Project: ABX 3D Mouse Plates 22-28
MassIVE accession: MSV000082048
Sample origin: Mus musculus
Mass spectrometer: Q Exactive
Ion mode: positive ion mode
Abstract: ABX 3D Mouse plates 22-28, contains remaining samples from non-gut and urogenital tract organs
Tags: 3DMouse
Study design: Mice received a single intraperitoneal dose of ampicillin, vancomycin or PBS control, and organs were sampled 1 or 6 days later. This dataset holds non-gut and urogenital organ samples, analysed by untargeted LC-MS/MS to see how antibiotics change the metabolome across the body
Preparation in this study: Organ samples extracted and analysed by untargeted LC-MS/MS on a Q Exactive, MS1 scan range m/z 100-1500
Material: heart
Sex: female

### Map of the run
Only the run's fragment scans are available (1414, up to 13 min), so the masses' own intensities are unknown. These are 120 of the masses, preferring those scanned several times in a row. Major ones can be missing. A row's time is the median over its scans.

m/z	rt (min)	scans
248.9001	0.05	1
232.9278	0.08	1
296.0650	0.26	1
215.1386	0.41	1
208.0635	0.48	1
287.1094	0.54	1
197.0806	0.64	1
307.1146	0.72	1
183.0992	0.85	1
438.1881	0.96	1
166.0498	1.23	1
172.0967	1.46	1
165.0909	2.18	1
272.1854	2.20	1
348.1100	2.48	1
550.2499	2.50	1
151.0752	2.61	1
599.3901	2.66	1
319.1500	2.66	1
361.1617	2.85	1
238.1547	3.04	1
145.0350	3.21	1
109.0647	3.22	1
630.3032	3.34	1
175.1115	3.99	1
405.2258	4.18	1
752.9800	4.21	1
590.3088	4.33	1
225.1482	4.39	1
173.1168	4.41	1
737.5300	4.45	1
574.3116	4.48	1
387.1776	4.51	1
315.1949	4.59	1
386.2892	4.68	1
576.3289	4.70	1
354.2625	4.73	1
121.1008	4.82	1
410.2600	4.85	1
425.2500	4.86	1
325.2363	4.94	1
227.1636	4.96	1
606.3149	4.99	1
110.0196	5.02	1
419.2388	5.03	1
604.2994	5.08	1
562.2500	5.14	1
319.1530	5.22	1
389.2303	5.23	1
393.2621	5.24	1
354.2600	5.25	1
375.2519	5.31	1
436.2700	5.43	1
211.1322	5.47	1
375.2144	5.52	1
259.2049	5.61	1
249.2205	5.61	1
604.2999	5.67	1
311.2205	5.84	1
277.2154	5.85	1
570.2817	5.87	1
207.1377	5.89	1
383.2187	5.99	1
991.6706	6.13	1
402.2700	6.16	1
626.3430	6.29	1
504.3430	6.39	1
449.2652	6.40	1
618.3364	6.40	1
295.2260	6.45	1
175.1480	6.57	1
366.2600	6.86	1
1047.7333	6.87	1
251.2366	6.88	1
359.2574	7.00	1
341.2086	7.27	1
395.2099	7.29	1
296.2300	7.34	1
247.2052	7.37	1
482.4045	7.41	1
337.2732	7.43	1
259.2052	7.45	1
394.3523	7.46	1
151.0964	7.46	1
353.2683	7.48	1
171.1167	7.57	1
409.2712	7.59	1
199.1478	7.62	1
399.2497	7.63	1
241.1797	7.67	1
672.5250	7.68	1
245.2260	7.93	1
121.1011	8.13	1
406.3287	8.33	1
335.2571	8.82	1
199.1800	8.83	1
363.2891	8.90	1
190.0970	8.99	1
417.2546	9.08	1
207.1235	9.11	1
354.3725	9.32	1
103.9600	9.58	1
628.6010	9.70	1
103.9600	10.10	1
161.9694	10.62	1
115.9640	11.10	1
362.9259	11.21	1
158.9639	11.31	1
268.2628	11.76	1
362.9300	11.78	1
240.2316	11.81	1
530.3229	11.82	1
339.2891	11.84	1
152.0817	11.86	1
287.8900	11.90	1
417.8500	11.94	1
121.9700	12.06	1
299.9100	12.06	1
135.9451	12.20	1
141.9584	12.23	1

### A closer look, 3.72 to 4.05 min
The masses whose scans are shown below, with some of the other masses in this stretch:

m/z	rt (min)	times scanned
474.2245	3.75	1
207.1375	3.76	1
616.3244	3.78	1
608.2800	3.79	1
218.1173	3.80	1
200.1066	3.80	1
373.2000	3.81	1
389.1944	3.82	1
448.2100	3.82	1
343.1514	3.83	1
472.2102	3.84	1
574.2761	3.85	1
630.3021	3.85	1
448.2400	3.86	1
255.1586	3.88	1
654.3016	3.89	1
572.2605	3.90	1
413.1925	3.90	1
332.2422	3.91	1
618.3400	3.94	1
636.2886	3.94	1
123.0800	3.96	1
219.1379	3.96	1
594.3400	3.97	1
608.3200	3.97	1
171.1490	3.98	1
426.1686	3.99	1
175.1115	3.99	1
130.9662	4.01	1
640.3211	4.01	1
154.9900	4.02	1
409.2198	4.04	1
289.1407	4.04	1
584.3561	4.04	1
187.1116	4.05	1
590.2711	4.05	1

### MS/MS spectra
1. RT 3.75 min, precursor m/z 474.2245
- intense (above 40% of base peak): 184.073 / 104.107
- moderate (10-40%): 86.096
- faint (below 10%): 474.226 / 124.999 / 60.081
Ion formula probably C22H37NO8P+. (p = 0.73).
Annotated peaks:
m/z 474.226 C22H37NO8P+ (precursor)
m/z 184.073 C5H15NO4P+
m/z 124.999 C2H6O4P+
m/z 104.107 C5H14NO+
m/z 86.096 C5H12N+
m/z 60.081 C3H10N+
Candidates for C22H37NO8P [M+H]+, with the chance of each:
CCC=CC=CC(=O)OCC(COP(=O)(O)OCC[N+](C)(C)C)OC(=O)C=CC=CCC, p=0.36
none of these, p=0.64

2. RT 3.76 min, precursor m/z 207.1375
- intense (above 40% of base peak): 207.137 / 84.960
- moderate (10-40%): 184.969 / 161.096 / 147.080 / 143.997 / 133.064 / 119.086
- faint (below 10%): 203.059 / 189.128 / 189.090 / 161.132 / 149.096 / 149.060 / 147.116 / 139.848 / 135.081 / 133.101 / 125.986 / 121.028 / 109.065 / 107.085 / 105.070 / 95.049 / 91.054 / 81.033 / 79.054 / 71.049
The ion is C13H19O2+. (p = 0.99).
Annotated peaks:
m/z 207.137 C13H19O2+ (precursor)
m/z 189.128 C13H17O+ (loss of H2O)
m/z 161.132 C12H17+ (loss of CH2O2)
m/z 161.096 C11H13O+ (loss of C2H6O)
m/z 149.096 C10H13O+ (loss of C3H6O)
m/z 149.060 C9H9O2+ (loss of C4H10)
m/z 147.116 C11H15+ (loss of C2H4O2)
m/z 147.080 C10H11O+ (loss of C3H8O)
m/z 135.081 C9H11O+ (loss of C4H8O)
m/z 133.101 C10H13+ (loss of C3H6O2)
m/z 133.064 C9H9O+ (loss of C4H10O)
m/z 121.028 C7H5O2+ (loss of C6H14)
m/z 119.086 C9H11+ (loss of C4H8O2)
m/z 109.065 C7H9O+ (loss of C6H10O)
m/z 107.085 C8H11+ (loss of C5H8O2)
m/z 105.070 C8H9+ (loss of C5H10O2)
m/z 95.049 C6H7O+ (loss of C7H12O)
m/z 91.054 C7H7+ (loss of C6H12O2)
m/z 81.033 C5H5O+ (loss of C8H14O)
m/z 79.054 C6H7+ (loss of C7H12O2)
m/z 71.049 C4H7O+ (loss of C9H12O)
Candidates for C13H18O2 [M+H]+, with the chance of each:
1-Phenylpropyl butyrate, CCCC(=O)OC(CC)c1ccccc1, p=0.10
3-ethyl-6,7-dimethyl-3,4-dihydro-1H-isochromen-8-ol, CCC1Cc2cc(C)c(C)c(O)c2CO1, p=0.06
none of these, p=0.84

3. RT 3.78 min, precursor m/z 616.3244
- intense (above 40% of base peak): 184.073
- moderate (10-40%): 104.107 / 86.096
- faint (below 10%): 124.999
A weak lead: LPC 22:6;O3, C30H50NO10P, [M+H]+. (p = 0.65).
Annotated peaks:
m/z 184.073 C5H15NO4P+
m/z 124.999 C2H6O4P+
m/z 104.107 C5H14NO+
m/z 86.096 C5H12N+

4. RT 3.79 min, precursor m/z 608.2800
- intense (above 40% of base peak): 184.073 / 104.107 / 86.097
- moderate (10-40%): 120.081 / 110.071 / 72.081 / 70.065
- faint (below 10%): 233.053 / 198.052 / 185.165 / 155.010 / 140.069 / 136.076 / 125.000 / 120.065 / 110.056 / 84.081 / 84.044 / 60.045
Low-mass fragments fit 120.081 C8H10N+, 110.071 C5H8N3+, 104.107 C5H14NO+, 86.097 C5H12N+, 84.081 C5H10N+, 84.044 C4H6NO+, 72.081 C4H10N+, 70.065 C4H8N+.

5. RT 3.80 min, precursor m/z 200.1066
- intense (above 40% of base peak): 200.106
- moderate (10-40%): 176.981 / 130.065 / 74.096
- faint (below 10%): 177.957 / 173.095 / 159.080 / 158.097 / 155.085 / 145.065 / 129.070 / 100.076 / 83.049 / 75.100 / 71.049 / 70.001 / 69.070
The ion is C13H14NO+. (p = 0.96).
Annotated peaks:
m/z 200.106 C13H14NO+ (precursor)
m/z 173.095 C12H13O+ (loss of HCN)
m/z 159.080 C11H11O+ (loss of C2H3N)
m/z 158.097 C11H12N+ (loss of C2H2O)
m/z 155.085 C12H11+ (loss of CH3NO)
m/z 145.065 C10H9O+ (loss of C3H5N)
m/z 130.065 C9H8N+ (loss of C4H6O)
m/z 129.070 C10H9+ (loss of C3H5NO)
m/z 100.076 C5H10NO+ (loss of C8H4)
m/z 83.049 C5H7O+ (loss of C8H7N)
m/z 71.049 C4H7O+ (loss of C9H7N)
m/z 69.070 C5H9+ (loss of C8H5NO)
Candidates for C13H13NO [M+H]+, with the chance of each:
4-oxo-1-phenylcyclohexane-1-carbonitrile, N#CC1(c2ccccc2)CCC(=O)CC1, p=0.07
5-(1H-indol-3-yl)pent-1-en-3-one, C=CC(=O)CCc1c[nH]c2ccccc12, p=0.04
none of these, p=0.89

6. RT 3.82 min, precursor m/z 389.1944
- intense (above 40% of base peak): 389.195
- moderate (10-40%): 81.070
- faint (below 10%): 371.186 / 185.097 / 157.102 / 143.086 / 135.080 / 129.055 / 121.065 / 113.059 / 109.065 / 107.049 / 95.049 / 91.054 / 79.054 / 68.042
Ion formula probably C22H29O6+. (p = 0.75).
Annotated peaks:
m/z 389.195 C22H29O6+ (precursor)
m/z 371.186 C22H27O5+ (loss of H2O)
m/z 157.102 C12H13+
m/z 143.086 C11H11+
m/z 135.080 C9H11O+
m/z 129.055 C6H9O3+
m/z 121.065 C8H9O+
m/z 113.059 C6H9O2+
m/z 109.065 C7H9O+
m/z 107.049 C7H7O+
m/z 95.049 C6H7O+
m/z 91.054 C7H7+
m/z 81.070 C6H9+
m/z 79.054 C6H7+

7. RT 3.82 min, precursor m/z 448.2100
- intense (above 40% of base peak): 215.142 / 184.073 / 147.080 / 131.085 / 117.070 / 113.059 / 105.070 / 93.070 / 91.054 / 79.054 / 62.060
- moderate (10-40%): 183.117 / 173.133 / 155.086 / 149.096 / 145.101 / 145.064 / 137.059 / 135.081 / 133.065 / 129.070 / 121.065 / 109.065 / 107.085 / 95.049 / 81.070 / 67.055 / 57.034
Formula candidates: C19H34N3O7S+, score 0.37; C27H30NO5+, score 0.18. Low-mass fragments fit 173.133 C13H17+, 155.086 C12H11+, 149.096 C10H13O+, 145.101 C11H13+, 135.081 C9H11O+, 131.085 C10H11+, 129.070 C10H9+, 121.065 C8H9O+, 117.070 C9H9+, 113.059 C6H9O2+, 109.065 C7H9O+, 107.085 C8H11+, 105.070 C8H9+, 95.049 C6H7O+, 93.070 C7H9+, 91.054 C7H7+, 81.070 C6H9+, 79.054 C6H7+, 67.055 C5H7+, 62.060 C2H8NO+, 57.034 C3H5O+.

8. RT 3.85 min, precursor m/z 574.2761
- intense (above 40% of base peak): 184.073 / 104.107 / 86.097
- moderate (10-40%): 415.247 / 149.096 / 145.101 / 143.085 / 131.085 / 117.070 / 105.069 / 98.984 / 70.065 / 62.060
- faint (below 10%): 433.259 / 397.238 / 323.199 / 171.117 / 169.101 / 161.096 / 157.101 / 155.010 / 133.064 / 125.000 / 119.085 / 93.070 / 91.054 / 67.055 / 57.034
Formula candidates: C27H45NO10P+, score 0.38. Low-mass fragments fit 171.117 C13H15+, 169.101 C13H13+, 157.101 C12H13+, 149.096 C10H13O+, 145.101 C11H13+, 143.085 C11H11+, 131.085 C10H11+, 119.085 C9H11+, 117.070 C9H9+, 105.069 C8H9+, 104.107 C5H14NO+, 93.070 C7H9+, 91.054 C7H7+, 86.097 C5H12N+, 70.065 C4H8N+, 67.055 C5H7+, 62.060 C2H8NO+.

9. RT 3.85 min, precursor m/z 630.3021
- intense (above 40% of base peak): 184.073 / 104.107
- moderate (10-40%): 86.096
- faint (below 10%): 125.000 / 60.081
Formula candidates: C30H49NO11P+, score 0.56; C35H45NNaO8+, score 0.33. If right, neutral C30H48NO11P, [M+H]+. Under C30H49NO11P+: assigned product ions: 184.073 C5H15NO4P+, 125.000 C2H6O4P+, 104.107 C5H14NO+, 86.096 C5H12N+, 60.081 C3H10N+.

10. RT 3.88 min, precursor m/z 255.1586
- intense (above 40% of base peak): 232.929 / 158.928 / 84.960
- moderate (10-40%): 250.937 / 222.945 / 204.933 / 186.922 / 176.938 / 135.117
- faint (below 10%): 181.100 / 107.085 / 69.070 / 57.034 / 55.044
The ion is C14H23O4+. A better scan would help confirm this. Much of the strong signal is not assigned to this ion.

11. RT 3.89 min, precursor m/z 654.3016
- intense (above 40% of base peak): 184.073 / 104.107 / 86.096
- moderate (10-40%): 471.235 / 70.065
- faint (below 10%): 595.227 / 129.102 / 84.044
Low-mass fragments fit 104.107 C5H14NO+, 86.096 C5H12N+, 84.044 C4H6NO+, 70.065 C4H8N+.

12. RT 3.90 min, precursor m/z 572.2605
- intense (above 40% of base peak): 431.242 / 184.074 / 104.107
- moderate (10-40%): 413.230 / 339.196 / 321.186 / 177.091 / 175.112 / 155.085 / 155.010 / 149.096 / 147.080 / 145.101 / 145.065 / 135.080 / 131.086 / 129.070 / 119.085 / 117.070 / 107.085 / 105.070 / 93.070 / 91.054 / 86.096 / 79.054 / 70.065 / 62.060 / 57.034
Formula candidates: C27H43NO10P+, score 0.84; C32H39NNaO7+, score 0.09. If right, neutral C27H42NO10P, [M+H]+. Under C27H43NO10P+: assigned product ions: 413.230 C18H38O8P+, 339.196 C22H27O3+, 184.074 C5H15NO4P+, 177.091 C11H13O2+, 175.112 C12H15O+, 155.085 C12H11+, 155.010 C3H8O5P+, 149.096 C10H13O+, 147.080 C10H11O+, 145.101 C11H13+, 145.065 C10H9O+, 135.080 C9H11O+, 131.086 C10H11+, 129.070 C10H9+, 119.085 C9H11+, 117.070 C9H9+, 107.085 C8H11+, 105.070 C8H9+, 104.107 C5H14NO+, 93.070 C7H9+, 91.054 C7H7+, 86.096 C5H12N+, 79.054 C6H7+, 70.065 C4H8N+, 62.060 C2H8NO+, 57.034 C3H5O+. Losses from the precursor: C2H8NO4P to 431.242.

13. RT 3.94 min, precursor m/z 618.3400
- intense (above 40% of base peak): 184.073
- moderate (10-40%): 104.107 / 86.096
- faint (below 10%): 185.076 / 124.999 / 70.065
A weak lead: PC 22:4;O2, C30H52NO10P, [M+H]+. A better scan would help confirm this. (p = 0.54).
Annotated peaks:
m/z 184.073 C5H15NO4P+
m/z 124.999 C2H6O4P+
m/z 104.107 C5H14NO+
m/z 86.096 C5H12N+
m/z 70.065 C4H8N+

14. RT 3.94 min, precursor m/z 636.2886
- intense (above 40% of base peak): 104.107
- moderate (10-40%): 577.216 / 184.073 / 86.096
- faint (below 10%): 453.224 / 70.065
Ion formula probably C30H48NNaO10P+. (p = 0.81). Likely class: Glycerophospholipids. This ion alone may not settle the call.
Annotated peaks:
m/z 577.216 C27H39NaO10P+ (loss of C3H9N)
m/z 104.107 C5H14NO+
m/z 86.096 C5H12N+
m/z 70.065 C4H8N+

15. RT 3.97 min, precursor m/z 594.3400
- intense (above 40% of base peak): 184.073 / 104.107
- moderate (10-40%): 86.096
Ion formula probably C28H53NO10P+. A better scan would help confirm this. (p = 0.72).
Annotated peaks:
m/z 184.073 C5H15NO4P+
m/z 104.107 C5H14NO+
m/z 86.096 C5H12N+

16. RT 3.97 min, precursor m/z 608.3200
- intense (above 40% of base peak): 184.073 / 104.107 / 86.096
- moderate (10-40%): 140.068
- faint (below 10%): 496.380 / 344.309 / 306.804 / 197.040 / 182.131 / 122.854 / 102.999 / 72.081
Low-mass fragments fit 104.107 C5H14NO+, 86.096 C5H12N+.

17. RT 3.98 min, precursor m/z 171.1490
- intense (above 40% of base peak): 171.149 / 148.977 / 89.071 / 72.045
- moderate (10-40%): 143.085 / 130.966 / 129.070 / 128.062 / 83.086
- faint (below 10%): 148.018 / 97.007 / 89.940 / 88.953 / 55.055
Ion C9H19N2O+, likely [M+H]+ of C9H18N2O; structure open. (p = 0.87).
Annotated peaks:
m/z 171.149 C9H19N2O+ (precursor)
m/z 89.071 C3H9N2O+ (loss of C6H10)
m/z 83.086 C6H11+ (loss of C3H8N2O)
m/z 72.045 C3H6NO+ (loss of C6H13N)
m/z 55.055 C4H7+ (loss of C5H12N2O)
Candidates for C9H18N2O [M+H]+, with the chance of each:
3-Cyclohexyl-1,1-dimethylurea, CN(C)C(=O)NC1CCCCC1, p=0.49
none of these, p=0.51

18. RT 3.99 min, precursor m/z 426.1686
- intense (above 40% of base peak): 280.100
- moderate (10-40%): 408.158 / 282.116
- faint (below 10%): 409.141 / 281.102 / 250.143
Ion formula probably C19H28N3O6S+. (p = 0.58).
Annotated peaks:
m/z 409.141 C19H25N2O6S+ (loss of NH3)
m/z 408.158 C19H26N3O5S+ (loss of H2O)
m/z 282.116 C14H20NO3S+ (loss of C5H8N2O3)
m/z 280.100 C14H18NO3S+ (loss of C5H10N2O3)
m/z 250.143 C14H20NO3+ (loss of C5H8N2O3S)
Candidates for C19H27N3O6S [M+H]+, with the chance of each:
NC(CCC(=O)NC(CSCCCc1ccccc1)C(=O)NCC(=O)O)C(=O)O, p=0.18
none of these, p=0.82

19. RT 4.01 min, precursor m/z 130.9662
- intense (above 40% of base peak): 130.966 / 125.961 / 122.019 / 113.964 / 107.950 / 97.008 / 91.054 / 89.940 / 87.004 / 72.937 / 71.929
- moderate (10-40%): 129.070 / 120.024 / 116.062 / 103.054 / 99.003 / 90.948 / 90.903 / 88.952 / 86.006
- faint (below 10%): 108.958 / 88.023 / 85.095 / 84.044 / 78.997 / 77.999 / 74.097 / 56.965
Reads as iron adduct ion (FeC2H5NO2+). (p = 0.97)

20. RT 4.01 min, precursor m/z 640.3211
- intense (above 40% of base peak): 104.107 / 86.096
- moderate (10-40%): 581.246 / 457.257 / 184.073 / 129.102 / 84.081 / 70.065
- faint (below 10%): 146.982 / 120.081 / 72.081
Elutes with scan 13, and together they fit one molecule, C30H52NO10P, as [M+H]+ there and [M+Na]+ here. A weak lead: PC 22:4;O2, C30H52NO10P, [M+Na]+. A better scan would help confirm this. (p = 0.69).
Annotated peaks:
m/z 581.246 C27H43NaO10P+ (loss of C3H9N)
m/z 146.982 C2H5NaO4P+
m/z 120.081 C8H10N+
m/z 104.107 C5H14NO+
m/z 86.096 C5H12N+
m/z 84.081 C5H10N+
m/z 72.081 C4H10N+
m/z 70.065 C4H8N+

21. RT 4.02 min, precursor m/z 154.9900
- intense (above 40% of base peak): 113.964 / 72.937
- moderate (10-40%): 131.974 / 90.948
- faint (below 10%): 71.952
Reads as inorganic or metal-containing ion. (p = 0.80)

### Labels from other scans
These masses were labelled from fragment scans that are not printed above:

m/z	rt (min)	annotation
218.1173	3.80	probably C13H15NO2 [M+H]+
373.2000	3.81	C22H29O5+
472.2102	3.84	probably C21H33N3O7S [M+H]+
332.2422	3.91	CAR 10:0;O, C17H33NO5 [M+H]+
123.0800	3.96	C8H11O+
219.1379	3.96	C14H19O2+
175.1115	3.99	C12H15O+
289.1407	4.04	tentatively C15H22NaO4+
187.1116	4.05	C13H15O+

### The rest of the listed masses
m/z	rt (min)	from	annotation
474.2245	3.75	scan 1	tentatively C22H37NO8P+
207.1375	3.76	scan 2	C13H19O2+
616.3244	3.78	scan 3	tentatively LPC 22:6;O3, C30H50NO10P [M+H]+
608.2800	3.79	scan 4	unknown
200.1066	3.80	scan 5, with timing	probably [M+H-H2O]+ of the molecule that gives 218.1173 (C13H15NO2)
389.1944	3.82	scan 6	tentatively C22H29O6+
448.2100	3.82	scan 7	unknown
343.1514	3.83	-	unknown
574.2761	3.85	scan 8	unknown
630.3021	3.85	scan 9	unknown
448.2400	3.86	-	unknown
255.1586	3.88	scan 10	probably C14H23O4+ (the spectrum may be mixed)
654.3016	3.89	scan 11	unknown
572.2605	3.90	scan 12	unknown
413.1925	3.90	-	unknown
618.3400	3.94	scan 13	tentatively PC 22:4;O2, C30H52NO10P [M+H]+
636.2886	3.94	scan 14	tentatively C30H48NNaO10P+
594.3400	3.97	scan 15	tentatively C28H53NO10P+
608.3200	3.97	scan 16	unknown
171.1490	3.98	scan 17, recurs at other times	probably C9H18N2O [M+H]+ (perhaps background, or a peak's tail)
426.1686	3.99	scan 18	tentatively C19H28N3O6S+
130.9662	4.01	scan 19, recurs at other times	probably an iron adduct ion (perhaps background, or a peak's tail)
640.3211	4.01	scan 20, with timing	probably [M+Na]+ of the molecule that gives 618.3400 (tentatively PC 22:4;O2)
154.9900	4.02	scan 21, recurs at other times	probably an inorganic or metal-containing ion (perhaps background, or a peak's tail)
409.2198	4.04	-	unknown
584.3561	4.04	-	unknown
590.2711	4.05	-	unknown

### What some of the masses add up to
- At 3.80 min, 2 masses probably come from one molecule, C13H15NO2: 218.1173 [M+H]+ and 200.1066 [M+H-H2O]+.
- At 3.94 min, 2 masses probably come from one molecule, tentatively PC 22:4;O2 (C30H52NO10P): 618.3400 [M+H]+ and 640.3211 [M+Na]+.